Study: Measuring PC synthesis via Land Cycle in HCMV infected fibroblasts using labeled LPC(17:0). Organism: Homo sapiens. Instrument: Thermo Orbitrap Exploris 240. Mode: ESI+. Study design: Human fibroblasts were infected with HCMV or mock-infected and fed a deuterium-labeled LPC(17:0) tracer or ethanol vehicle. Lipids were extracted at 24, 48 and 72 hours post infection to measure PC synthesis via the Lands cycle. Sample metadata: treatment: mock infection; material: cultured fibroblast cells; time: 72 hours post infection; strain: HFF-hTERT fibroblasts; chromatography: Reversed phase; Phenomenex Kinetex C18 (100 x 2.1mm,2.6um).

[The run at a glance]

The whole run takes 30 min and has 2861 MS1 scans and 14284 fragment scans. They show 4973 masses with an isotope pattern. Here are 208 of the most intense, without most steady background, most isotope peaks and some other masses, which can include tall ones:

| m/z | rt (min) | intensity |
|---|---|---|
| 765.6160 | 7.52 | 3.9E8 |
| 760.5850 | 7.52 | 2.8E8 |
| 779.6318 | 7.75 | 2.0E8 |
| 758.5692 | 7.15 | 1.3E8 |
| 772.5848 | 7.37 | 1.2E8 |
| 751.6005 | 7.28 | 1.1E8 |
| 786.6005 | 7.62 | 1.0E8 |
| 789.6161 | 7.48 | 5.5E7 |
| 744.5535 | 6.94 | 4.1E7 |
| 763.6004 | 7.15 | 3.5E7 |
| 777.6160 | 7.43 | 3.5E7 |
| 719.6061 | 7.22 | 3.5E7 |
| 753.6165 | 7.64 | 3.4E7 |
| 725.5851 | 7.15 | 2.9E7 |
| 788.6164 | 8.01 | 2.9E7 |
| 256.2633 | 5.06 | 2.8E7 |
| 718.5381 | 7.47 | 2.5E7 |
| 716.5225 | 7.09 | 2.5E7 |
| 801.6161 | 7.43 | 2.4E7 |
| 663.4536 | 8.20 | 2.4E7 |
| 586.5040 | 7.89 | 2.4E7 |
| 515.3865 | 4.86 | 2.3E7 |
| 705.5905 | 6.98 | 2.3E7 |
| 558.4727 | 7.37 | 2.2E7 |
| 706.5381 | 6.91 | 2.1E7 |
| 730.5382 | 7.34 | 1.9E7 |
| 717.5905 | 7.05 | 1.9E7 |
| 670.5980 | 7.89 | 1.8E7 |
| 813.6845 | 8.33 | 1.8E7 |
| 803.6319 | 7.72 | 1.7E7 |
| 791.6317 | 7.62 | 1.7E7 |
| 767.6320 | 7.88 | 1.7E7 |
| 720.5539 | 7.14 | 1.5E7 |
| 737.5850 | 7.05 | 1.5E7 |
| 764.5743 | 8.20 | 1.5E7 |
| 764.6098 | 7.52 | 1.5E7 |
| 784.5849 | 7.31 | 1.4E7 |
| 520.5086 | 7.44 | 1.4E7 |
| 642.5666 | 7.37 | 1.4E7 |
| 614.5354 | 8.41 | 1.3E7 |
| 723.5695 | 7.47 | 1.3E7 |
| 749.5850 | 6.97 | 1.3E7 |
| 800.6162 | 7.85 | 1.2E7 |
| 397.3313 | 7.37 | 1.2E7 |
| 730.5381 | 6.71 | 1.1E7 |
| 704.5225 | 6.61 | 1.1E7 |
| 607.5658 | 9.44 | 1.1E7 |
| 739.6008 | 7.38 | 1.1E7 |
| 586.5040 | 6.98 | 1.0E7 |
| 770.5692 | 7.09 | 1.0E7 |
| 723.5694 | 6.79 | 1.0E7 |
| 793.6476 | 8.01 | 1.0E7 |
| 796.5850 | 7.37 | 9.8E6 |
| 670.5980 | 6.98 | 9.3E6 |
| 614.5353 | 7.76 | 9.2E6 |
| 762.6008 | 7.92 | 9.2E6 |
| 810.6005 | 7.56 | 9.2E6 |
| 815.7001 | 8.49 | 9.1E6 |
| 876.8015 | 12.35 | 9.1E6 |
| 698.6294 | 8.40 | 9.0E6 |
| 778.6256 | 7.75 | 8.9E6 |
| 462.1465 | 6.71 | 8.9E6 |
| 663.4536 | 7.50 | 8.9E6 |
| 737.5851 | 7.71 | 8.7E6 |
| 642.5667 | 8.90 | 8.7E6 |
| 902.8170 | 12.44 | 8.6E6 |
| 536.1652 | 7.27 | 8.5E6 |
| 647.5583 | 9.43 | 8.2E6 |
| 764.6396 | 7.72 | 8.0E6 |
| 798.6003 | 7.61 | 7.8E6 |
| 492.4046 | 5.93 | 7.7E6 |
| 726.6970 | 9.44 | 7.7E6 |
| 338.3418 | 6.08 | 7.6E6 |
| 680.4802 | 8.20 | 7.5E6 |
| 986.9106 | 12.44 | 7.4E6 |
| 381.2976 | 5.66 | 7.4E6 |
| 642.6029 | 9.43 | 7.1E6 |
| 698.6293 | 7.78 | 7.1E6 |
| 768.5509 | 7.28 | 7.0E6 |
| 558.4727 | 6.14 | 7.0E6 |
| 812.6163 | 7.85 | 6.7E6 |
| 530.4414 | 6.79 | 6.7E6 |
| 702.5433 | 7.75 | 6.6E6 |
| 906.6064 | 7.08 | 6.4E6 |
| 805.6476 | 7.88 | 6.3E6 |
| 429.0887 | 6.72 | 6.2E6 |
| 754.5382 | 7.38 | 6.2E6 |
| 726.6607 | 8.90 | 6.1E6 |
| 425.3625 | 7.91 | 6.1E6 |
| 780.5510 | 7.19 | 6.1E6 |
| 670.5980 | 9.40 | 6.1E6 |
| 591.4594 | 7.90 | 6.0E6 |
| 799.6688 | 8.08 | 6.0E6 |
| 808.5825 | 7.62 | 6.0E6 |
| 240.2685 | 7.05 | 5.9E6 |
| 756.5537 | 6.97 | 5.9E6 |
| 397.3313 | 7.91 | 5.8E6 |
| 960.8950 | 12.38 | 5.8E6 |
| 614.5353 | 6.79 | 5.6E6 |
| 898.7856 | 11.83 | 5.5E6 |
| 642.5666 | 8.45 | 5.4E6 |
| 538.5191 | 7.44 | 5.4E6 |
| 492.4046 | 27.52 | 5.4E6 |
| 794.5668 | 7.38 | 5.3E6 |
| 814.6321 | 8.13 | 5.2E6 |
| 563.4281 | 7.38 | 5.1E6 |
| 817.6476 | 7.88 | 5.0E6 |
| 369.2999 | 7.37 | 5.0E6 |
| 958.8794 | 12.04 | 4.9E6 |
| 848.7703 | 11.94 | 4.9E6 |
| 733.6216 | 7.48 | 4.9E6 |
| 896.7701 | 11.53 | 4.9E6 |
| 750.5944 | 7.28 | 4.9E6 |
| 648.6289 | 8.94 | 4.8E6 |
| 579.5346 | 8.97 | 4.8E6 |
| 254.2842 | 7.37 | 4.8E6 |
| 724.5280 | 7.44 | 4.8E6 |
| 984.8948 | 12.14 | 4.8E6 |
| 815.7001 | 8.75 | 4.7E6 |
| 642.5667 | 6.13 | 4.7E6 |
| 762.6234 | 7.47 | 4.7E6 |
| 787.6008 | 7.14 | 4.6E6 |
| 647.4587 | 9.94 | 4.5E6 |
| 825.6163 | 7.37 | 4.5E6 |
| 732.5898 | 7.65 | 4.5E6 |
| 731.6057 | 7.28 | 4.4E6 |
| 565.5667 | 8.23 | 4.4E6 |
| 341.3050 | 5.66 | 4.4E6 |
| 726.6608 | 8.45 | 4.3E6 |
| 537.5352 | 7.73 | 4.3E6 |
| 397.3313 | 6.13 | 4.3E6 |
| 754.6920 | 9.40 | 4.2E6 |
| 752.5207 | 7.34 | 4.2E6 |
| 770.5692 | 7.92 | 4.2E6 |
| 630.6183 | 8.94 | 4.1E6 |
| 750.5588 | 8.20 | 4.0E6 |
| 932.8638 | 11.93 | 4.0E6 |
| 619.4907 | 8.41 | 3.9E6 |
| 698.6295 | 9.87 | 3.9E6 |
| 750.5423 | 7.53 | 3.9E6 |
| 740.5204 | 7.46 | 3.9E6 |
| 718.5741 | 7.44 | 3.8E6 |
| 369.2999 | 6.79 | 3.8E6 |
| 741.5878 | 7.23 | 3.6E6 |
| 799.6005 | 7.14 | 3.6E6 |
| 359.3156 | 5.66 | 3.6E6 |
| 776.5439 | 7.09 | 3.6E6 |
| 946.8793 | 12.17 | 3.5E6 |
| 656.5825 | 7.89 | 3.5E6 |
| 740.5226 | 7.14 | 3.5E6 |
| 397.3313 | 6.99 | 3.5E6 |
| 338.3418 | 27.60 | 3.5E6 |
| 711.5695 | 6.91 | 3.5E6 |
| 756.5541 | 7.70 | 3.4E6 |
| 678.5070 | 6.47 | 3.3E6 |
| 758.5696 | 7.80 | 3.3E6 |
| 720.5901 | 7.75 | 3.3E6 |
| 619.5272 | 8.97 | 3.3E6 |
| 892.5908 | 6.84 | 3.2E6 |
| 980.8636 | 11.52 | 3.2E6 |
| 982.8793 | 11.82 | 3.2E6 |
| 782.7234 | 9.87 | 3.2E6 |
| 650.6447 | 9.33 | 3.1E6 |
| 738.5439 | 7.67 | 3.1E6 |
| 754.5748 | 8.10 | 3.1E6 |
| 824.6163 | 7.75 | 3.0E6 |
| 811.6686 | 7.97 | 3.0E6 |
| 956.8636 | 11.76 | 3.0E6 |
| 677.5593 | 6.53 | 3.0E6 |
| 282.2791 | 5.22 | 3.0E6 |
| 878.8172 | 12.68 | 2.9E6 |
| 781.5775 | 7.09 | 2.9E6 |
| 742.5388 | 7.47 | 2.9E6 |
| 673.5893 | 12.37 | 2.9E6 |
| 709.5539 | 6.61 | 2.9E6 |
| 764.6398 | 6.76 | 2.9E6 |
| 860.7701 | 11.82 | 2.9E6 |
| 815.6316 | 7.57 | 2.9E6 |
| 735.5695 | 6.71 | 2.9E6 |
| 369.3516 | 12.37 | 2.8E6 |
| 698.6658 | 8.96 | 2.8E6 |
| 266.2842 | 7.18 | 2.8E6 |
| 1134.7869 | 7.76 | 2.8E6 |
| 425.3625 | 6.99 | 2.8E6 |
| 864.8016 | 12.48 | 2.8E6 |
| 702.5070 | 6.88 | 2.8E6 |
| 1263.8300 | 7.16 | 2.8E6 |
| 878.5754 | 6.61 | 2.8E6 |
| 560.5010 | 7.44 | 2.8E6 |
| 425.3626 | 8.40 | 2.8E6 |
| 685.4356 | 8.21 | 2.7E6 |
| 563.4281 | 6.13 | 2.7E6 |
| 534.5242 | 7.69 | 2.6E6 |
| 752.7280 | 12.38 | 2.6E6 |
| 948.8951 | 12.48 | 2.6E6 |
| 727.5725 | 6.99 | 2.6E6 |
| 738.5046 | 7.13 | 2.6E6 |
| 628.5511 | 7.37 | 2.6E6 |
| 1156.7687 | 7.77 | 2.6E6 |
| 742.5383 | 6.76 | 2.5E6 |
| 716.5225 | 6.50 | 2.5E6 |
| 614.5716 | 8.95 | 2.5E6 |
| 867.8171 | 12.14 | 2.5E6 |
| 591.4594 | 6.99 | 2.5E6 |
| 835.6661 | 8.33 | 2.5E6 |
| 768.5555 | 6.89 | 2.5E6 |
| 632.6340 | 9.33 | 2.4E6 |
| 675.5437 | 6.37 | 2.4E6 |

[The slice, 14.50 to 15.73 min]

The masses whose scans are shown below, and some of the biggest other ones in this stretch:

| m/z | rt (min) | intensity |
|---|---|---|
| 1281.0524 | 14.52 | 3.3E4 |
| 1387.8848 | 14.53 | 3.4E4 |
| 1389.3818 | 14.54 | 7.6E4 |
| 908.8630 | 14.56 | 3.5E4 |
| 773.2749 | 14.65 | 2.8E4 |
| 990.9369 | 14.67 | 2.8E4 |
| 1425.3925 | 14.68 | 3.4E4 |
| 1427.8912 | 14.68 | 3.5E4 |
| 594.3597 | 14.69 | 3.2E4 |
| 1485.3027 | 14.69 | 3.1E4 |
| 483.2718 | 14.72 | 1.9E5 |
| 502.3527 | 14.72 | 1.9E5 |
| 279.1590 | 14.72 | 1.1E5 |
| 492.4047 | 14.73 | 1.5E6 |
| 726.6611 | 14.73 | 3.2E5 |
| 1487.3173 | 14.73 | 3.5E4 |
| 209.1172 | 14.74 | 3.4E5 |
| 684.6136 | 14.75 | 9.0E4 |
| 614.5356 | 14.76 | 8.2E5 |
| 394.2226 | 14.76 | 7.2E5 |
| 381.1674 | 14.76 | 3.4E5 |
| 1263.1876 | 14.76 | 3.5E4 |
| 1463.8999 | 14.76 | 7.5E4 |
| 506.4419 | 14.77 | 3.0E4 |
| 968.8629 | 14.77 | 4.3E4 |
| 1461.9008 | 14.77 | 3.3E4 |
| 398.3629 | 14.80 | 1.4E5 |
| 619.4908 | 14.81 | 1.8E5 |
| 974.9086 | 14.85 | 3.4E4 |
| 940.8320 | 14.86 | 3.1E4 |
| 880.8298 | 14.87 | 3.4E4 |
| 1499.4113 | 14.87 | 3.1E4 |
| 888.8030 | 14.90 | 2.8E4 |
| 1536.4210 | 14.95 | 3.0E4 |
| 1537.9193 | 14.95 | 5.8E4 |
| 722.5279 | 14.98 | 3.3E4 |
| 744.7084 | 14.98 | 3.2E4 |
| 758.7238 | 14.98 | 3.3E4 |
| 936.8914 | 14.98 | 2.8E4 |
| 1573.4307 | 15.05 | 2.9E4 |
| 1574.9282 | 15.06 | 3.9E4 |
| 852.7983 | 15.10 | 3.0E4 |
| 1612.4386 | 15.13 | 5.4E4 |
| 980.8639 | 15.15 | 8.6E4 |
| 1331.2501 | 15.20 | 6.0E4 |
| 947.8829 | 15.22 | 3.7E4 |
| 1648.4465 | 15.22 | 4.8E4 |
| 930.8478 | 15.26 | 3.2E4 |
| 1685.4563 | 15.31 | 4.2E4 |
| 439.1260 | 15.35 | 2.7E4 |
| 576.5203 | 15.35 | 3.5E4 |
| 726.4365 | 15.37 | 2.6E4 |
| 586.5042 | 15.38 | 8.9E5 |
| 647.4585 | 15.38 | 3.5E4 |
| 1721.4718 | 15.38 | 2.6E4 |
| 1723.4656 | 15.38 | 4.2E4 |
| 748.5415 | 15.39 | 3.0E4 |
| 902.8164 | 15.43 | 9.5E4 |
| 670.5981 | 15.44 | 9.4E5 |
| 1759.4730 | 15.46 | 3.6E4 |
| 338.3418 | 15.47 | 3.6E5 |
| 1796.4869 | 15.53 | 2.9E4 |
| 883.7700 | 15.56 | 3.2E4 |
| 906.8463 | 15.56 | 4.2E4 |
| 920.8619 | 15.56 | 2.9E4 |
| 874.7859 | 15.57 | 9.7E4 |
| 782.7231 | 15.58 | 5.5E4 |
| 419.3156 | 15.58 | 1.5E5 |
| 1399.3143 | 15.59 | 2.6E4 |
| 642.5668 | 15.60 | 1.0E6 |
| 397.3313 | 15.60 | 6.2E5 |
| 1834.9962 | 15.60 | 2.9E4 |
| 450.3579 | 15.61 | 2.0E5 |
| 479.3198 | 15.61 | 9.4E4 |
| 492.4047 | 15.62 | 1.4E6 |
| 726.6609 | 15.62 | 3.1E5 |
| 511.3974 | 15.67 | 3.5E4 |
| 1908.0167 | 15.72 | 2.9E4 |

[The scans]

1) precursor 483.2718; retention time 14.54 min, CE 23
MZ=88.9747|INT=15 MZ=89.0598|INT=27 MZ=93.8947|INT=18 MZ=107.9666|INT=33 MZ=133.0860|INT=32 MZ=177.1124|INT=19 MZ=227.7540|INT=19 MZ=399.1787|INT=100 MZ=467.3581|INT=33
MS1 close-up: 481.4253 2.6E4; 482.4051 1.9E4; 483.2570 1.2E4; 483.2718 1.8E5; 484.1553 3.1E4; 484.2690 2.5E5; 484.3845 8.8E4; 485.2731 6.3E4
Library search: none. Formula: undetermined.

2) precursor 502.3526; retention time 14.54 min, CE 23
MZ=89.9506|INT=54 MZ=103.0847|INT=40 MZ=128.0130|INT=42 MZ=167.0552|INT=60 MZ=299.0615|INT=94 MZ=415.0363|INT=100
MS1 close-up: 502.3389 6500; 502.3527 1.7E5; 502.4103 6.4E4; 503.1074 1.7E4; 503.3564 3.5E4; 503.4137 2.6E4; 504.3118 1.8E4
Likely siloxane background ion. This scan alone may not settle the call.

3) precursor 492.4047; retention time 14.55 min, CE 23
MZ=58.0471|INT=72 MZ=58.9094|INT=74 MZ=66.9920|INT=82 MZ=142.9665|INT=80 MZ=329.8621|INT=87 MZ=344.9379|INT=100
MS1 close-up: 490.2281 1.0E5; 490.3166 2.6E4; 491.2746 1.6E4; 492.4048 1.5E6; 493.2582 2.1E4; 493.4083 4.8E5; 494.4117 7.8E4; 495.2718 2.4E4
Tentative composition C30H54NO4+. This scan alone may not settle the call. Some main peaks are unassigned, so the spectrum may be mixed.

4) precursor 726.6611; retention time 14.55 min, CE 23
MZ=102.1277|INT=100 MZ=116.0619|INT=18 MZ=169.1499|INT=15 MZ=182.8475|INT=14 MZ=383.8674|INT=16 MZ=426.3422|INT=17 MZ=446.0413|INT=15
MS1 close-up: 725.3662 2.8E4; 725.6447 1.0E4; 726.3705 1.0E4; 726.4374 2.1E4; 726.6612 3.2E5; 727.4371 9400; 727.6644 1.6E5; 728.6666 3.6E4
Tentative composition C44H88NO6+.
Peak assignments:
116.0619: C9H8+•

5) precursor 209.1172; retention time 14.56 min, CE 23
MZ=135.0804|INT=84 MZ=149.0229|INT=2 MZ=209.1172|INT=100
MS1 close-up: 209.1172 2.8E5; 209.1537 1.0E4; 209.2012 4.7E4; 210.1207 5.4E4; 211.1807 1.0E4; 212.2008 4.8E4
Likely formula C12H16O3 ([M+H]+, ion C12H17O3+).
Peak assignments:
135.0804: C9H11O+ (loss of C3H6O2)
209.1172: precursor

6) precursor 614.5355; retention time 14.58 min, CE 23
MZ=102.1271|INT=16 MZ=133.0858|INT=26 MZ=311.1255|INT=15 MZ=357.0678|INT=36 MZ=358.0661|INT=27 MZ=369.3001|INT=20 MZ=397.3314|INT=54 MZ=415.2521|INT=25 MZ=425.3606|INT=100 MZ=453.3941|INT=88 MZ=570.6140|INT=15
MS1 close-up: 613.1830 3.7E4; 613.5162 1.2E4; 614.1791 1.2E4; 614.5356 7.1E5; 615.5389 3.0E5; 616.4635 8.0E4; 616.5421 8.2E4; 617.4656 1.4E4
The ion is C36H72NO6+.

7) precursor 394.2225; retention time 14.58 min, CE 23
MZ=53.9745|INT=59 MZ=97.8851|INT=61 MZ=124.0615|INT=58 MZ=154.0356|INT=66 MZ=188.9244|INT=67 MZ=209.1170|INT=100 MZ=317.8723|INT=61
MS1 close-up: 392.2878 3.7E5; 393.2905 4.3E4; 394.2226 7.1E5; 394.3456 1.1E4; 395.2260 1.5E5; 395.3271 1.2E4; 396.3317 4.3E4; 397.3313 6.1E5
Tentative composition C21H32NO6+. This scan alone may not settle the call.

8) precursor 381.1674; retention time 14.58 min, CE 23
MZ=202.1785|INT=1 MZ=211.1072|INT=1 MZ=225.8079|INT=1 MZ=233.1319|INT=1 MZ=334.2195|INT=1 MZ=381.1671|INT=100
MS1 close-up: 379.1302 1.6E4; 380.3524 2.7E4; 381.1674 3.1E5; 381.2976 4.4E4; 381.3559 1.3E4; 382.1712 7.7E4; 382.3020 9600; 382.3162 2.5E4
Tentative composition C21H26NaO5+. Another ion of the same compound would help confirm this.

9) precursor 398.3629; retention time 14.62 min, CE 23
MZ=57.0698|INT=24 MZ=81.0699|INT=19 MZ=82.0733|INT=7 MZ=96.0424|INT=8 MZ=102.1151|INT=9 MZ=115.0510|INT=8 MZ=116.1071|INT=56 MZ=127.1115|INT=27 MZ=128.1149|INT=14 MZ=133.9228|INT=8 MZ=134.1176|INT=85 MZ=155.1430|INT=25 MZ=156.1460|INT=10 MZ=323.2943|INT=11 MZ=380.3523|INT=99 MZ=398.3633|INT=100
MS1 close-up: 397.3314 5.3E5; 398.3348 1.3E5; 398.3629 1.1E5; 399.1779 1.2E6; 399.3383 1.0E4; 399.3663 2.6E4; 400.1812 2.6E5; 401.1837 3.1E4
Tentatively the lipid FA 18:1 amide of diisopropanolamine (C24H47NO3, [M+H]+). The spectrum may be mixed.
Peak assignments:
57.0698: C4H9+
81.0699: C6H9+
116.1071: C6H14NO+
127.1115: C8H15O+
134.1176: C6H16NO2+
155.1430: C10H19O+
323.2943: C21H39O2+ (loss of C3H9NO)
380.3523: C24H46NO2+ (loss of H2O)
398.3633: precursor

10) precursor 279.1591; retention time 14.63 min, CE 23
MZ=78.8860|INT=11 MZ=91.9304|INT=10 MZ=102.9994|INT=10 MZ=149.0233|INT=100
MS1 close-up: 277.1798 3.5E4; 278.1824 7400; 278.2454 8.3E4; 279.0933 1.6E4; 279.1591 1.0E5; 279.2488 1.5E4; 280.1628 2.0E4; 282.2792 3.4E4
Likely formula C16H22O4 ([M+H]+, ion C16H23O4+).
Peak assignments:
149.0233: C8H5O3+ (loss of C8H18O)
Ranked candidates for C16H22O4 [M+H]+:
Dibutyl phthalate, CCCCOC(=O)c1ccccc1C(=O)OCCCC (0.34)
Diisobutyl phthalate, CC(C)COC(=O)c1ccccc1C(=O)OCC(C)C (0.04)
Octyl hydrogen phthalate, CCCCCCCCOC(=O)c1ccccc1C(=O)O (0.04)
something else (0.58)

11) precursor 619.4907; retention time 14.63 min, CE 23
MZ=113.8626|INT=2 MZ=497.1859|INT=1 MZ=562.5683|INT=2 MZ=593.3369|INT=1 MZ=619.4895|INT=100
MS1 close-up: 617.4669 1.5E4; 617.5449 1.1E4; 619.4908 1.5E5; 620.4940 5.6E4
The ion is C36H68NaO6+. Another ion of the same compound would help confirm this.

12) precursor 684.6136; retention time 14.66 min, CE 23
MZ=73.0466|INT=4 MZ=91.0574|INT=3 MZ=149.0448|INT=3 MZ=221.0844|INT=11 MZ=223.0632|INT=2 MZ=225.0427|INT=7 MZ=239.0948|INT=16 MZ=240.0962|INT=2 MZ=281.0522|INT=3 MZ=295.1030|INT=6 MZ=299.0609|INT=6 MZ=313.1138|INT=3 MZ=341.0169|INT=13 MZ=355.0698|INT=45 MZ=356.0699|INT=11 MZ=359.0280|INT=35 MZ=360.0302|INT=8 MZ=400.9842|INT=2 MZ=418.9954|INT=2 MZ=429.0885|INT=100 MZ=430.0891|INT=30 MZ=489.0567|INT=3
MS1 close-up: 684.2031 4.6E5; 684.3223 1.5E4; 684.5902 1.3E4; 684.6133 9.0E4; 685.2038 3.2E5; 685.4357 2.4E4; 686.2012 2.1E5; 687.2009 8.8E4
Likely siloxane background ion. The spectrum may be mixed.

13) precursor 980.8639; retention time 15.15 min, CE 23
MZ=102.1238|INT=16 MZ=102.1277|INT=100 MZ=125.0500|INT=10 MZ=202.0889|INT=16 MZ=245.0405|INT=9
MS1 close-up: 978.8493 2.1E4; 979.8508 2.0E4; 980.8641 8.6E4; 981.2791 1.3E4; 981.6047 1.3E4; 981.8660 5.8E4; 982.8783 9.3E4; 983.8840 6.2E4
The ion is C63H114NO6+.

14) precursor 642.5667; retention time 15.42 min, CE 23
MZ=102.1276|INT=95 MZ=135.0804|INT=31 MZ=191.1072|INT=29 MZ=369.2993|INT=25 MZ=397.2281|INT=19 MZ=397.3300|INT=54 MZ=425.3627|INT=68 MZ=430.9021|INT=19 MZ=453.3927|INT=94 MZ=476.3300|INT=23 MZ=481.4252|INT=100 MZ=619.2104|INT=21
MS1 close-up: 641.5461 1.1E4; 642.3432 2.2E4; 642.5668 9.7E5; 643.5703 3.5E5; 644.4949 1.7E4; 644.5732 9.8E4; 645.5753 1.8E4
The ion is C38H76NO6+.
Peak assignments:
135.0804: C9H11O+
191.1072: C12H15O2+
369.2993: C22H41O4+
397.3300: C24H45O4+
425.3627: C26H49O4+
453.3927: C28H53O4+ (loss of C10H23NO2)
481.4252: C30H57O4+ (loss of C8H19NO2)

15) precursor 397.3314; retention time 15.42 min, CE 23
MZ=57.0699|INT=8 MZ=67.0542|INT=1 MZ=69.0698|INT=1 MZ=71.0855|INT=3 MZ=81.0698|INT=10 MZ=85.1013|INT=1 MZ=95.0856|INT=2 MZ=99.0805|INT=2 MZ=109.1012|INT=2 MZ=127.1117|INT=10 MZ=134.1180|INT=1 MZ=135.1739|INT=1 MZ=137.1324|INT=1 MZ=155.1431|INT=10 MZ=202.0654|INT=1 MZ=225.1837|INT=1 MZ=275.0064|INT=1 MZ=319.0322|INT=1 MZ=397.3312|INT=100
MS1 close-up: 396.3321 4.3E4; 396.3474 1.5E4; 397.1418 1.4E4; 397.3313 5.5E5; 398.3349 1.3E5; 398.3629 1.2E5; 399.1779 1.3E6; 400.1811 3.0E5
The ion is C24H45O4+. Class: Fatty Acyls.
Peak assignments:
57.0699: C4H9+
67.0542: C5H7+
69.0698: C5H9+
71.0855: C5H11+
81.0698: C6H9+
85.1013: C6H13+
95.0856: C7H11+
99.0805: C6H11O+
109.1012: C8H13+
127.1117: C8H15O+
137.1324: C10H17+
155.1431: C10H19O+
397.3312: precursor

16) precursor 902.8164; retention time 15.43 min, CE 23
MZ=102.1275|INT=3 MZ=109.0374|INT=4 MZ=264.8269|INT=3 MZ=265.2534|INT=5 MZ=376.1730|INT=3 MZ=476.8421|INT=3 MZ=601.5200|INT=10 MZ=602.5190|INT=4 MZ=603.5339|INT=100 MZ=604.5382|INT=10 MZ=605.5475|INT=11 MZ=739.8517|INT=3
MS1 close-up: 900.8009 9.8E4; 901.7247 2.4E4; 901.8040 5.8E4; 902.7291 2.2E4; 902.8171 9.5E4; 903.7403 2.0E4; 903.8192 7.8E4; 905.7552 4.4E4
triacylglycerol; TG 54:3; C57H104O6; [M+NH4]+. Only the total of carbons and double bonds is known.
Peak assignments:
265.2534: C18H33O+
601.5200: C39H69O4+
603.5339: C39H71O4+

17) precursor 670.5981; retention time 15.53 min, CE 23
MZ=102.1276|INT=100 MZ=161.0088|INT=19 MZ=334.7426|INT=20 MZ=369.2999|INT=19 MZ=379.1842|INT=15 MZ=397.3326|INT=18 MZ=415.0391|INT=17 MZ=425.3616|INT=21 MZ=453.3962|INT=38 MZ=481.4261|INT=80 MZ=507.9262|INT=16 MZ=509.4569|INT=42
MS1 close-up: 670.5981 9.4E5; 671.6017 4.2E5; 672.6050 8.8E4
The ion is C40H80NO6+.
Peak assignments:
161.0088: C5H5O6+
369.2999: C22H41O4+
425.3616: C26H49O4+
481.4261: C30H57O4+ (loss of C10H23NO2)
509.4569: C32H61O4+ (loss of C8H19NO2)

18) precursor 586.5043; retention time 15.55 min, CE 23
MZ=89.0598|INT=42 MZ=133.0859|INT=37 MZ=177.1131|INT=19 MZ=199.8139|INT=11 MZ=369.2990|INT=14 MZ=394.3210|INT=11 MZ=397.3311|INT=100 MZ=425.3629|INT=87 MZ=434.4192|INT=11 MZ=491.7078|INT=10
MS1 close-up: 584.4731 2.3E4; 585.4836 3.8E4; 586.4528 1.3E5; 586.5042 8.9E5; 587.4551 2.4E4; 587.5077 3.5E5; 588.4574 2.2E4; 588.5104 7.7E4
Tentative composition C34H68NO6+.
Peak assignments:
369.2990: C22H41O4+
397.3311: C24H45O4+ (loss of C10H23NO2)
425.3629: C26H49O4+ (loss of C8H19NO2)

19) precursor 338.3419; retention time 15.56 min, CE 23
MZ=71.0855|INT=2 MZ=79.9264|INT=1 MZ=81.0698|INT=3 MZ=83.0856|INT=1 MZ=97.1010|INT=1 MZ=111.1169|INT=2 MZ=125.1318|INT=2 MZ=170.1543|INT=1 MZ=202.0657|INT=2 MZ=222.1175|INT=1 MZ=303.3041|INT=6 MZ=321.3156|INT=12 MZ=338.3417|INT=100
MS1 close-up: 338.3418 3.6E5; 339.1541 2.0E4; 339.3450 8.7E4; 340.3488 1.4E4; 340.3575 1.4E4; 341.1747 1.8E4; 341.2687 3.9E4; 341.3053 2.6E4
The ion is C22H44NO+.
Peak assignments:
71.0855: C5H11+
81.0698: C6H9+
83.0856: C6H11+
97.1010: C7H13+
111.1169: C8H15+
125.1318: C9H17+
170.1543: C10H20NO+ (loss of C12H24)
303.3041: C22H39+ (loss of H2O + NH3)
321.3156: C22H41O+ (loss of NH3)
338.3417: precursor

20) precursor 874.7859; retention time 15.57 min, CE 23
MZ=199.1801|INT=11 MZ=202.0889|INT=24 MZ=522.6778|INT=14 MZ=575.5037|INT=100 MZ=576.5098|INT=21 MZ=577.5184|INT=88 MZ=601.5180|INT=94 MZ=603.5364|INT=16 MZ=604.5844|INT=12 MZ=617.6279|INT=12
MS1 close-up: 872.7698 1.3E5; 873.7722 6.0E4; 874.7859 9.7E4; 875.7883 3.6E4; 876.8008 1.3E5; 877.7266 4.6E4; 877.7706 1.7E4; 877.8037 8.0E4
[M+NH4]+ of TG 52:3, C55H100O6 (rule-based lipid annotation). Sum composition; the individual chains are not resolved.
Peak assignments:
575.5037: C37H67O4+
577.5184: C37H69O4+
601.5180: C39H69O4+

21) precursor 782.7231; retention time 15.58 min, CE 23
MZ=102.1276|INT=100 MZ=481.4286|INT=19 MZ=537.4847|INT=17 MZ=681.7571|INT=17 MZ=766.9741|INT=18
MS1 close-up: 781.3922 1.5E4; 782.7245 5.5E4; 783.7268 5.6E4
The ion is C48H96NO6+. Class: Glycerolipids.

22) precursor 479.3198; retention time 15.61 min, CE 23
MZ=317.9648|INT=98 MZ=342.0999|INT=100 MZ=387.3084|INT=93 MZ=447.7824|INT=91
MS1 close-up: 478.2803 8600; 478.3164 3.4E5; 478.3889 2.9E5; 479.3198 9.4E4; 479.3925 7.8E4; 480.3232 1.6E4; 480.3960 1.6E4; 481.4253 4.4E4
Tentative composition C27H44NO6+. What was isolated is the M+1 isotope of that ion.

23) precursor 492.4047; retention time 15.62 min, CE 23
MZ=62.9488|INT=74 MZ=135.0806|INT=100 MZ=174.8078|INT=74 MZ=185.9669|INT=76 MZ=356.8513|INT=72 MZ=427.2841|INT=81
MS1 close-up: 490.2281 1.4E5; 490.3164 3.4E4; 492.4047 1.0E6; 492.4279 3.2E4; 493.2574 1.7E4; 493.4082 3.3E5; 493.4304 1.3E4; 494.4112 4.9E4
Tentative composition C30H54NO4+. Some main peaks are unassigned, so the spectrum may be mixed.

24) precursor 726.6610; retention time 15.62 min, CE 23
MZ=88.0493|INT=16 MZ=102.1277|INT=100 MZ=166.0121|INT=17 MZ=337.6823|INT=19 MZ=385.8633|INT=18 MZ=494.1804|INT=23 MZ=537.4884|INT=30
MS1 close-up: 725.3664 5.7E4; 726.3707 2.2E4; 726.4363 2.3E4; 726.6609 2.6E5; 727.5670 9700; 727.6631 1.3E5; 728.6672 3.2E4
Tentative composition C44H88NO6+.
Peak assignments:
537.4884: C34H65O4+ (loss of C10H23NO2)

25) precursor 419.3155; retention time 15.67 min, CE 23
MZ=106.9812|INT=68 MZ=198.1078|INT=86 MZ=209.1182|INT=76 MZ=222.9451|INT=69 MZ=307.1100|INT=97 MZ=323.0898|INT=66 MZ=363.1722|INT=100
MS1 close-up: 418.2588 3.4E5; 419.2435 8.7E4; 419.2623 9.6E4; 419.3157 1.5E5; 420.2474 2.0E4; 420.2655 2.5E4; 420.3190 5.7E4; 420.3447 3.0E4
Tentative composition C26H43O4+. Some main peaks are unassigned, so the spectrum may be mixed. The spectrum may be mixed.

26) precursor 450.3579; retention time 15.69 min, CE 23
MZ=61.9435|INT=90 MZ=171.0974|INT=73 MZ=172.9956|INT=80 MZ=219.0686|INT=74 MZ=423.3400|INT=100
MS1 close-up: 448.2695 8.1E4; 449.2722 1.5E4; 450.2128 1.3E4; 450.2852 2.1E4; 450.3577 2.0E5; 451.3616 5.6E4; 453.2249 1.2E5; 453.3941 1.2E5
Tentative composition C27H48NO4+. Some main peaks are unassigned, so the spectrum may be mixed.

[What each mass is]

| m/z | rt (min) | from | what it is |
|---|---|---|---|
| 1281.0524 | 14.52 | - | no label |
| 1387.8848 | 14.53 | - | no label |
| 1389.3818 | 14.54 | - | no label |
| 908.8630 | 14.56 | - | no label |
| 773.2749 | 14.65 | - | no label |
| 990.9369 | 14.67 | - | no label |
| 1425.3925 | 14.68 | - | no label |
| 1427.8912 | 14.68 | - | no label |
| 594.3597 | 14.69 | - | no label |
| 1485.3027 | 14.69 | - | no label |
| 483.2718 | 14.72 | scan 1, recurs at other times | no label (perhaps background, or a peak's tail) |
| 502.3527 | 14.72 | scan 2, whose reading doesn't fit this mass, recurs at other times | no label (perhaps background, or a peak's tail) |
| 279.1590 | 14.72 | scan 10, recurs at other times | probably C16H22O4 [M+H]+ (perhaps background, or a peak's tail) |
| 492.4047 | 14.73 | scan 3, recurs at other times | tentatively C30H54NO4+ (the spectrum may be mixed) (perhaps background, or a peak's tail) |
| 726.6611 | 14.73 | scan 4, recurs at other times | tentatively C44H88NO6+ (perhaps background, or a peak's tail) |
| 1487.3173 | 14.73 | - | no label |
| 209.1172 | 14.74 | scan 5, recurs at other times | probably C12H16O3 [M+H]+ (perhaps background, or a peak's tail) |
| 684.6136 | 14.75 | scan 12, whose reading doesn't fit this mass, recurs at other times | no label (perhaps background, or a peak's tail) |
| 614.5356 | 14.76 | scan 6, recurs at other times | probably C36H72NO6+ (perhaps background, or a peak's tail) |
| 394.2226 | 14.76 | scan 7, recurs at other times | tentatively C21H32NO6+ (perhaps background, or a peak's tail) |
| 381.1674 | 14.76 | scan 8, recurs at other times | tentatively C21H26NaO5+ (perhaps background, or a peak's tail) |
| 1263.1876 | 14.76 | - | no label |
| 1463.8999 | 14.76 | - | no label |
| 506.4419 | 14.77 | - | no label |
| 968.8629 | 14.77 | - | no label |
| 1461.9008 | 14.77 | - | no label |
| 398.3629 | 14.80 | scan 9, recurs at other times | tentatively FA 18:1 amide of diisopropanolamine, C24H47NO3 [M+H]+ (the spectrum may be mixed), usually a lab contaminant (perhaps background, or a peak's tail) |
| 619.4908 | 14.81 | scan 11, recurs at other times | probably C36H68NaO6+ (perhaps background, or a peak's tail) |
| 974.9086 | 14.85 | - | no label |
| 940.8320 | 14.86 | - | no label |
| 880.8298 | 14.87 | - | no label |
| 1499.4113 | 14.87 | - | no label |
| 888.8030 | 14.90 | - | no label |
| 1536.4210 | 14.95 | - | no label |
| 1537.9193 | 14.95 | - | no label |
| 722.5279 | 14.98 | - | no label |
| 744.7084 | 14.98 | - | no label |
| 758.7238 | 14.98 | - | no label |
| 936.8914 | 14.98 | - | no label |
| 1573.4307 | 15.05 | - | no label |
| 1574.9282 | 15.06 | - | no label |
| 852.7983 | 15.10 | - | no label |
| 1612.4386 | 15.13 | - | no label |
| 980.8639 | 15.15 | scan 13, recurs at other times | C63H114NO6+ (perhaps background, or a peak's tail) |
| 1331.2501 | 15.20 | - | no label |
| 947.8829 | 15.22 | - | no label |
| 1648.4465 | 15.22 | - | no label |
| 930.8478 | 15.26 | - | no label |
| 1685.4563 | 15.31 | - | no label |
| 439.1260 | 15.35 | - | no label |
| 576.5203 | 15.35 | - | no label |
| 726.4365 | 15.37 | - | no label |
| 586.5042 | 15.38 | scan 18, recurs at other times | tentatively C34H68NO6+ (perhaps background, or a peak's tail) |
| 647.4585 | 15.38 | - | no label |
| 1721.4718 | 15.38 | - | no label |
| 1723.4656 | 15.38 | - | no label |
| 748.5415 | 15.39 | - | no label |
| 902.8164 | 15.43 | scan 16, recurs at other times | TG 54:3, C57H104O6 [M+NH4]+ (perhaps background, or a peak's tail) |
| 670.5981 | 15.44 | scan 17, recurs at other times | C40H80NO6+ (perhaps background, or a peak's tail) |
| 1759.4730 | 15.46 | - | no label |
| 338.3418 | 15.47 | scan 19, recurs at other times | C22H44NO+ (perhaps background, or a peak's tail) |
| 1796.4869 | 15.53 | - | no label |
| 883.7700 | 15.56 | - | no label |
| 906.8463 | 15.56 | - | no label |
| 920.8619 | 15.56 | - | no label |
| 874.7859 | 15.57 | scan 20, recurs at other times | TG 52:3, C55H100O6 [M+NH4]+ (perhaps background, or a peak's tail) |
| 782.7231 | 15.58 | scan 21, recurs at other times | C48H96NO6+ (perhaps background, or a peak's tail) |
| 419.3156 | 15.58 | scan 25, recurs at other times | tentatively C26H43O4+ (the spectrum may be mixed) (perhaps background, or a peak's tail) |
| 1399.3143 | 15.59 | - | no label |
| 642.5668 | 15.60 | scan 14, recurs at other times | C38H76NO6+ (perhaps background, or a peak's tail) |
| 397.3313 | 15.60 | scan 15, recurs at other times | C24H45O4+ (perhaps background, or a peak's tail) |
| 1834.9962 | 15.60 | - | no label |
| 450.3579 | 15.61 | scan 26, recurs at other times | tentatively C27H48NO4+ (the spectrum may be mixed) (perhaps background, or a peak's tail) |
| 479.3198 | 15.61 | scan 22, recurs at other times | perhaps an isotope peak of C27H44NO6+ (perhaps background, or a peak's tail) |
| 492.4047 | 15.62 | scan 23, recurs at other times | tentatively C30H54NO4+ (the spectrum may be mixed) (perhaps background, or a peak's tail) |
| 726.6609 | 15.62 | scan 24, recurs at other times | tentatively C44H88NO6+ (perhaps background, or a peak's tail) |
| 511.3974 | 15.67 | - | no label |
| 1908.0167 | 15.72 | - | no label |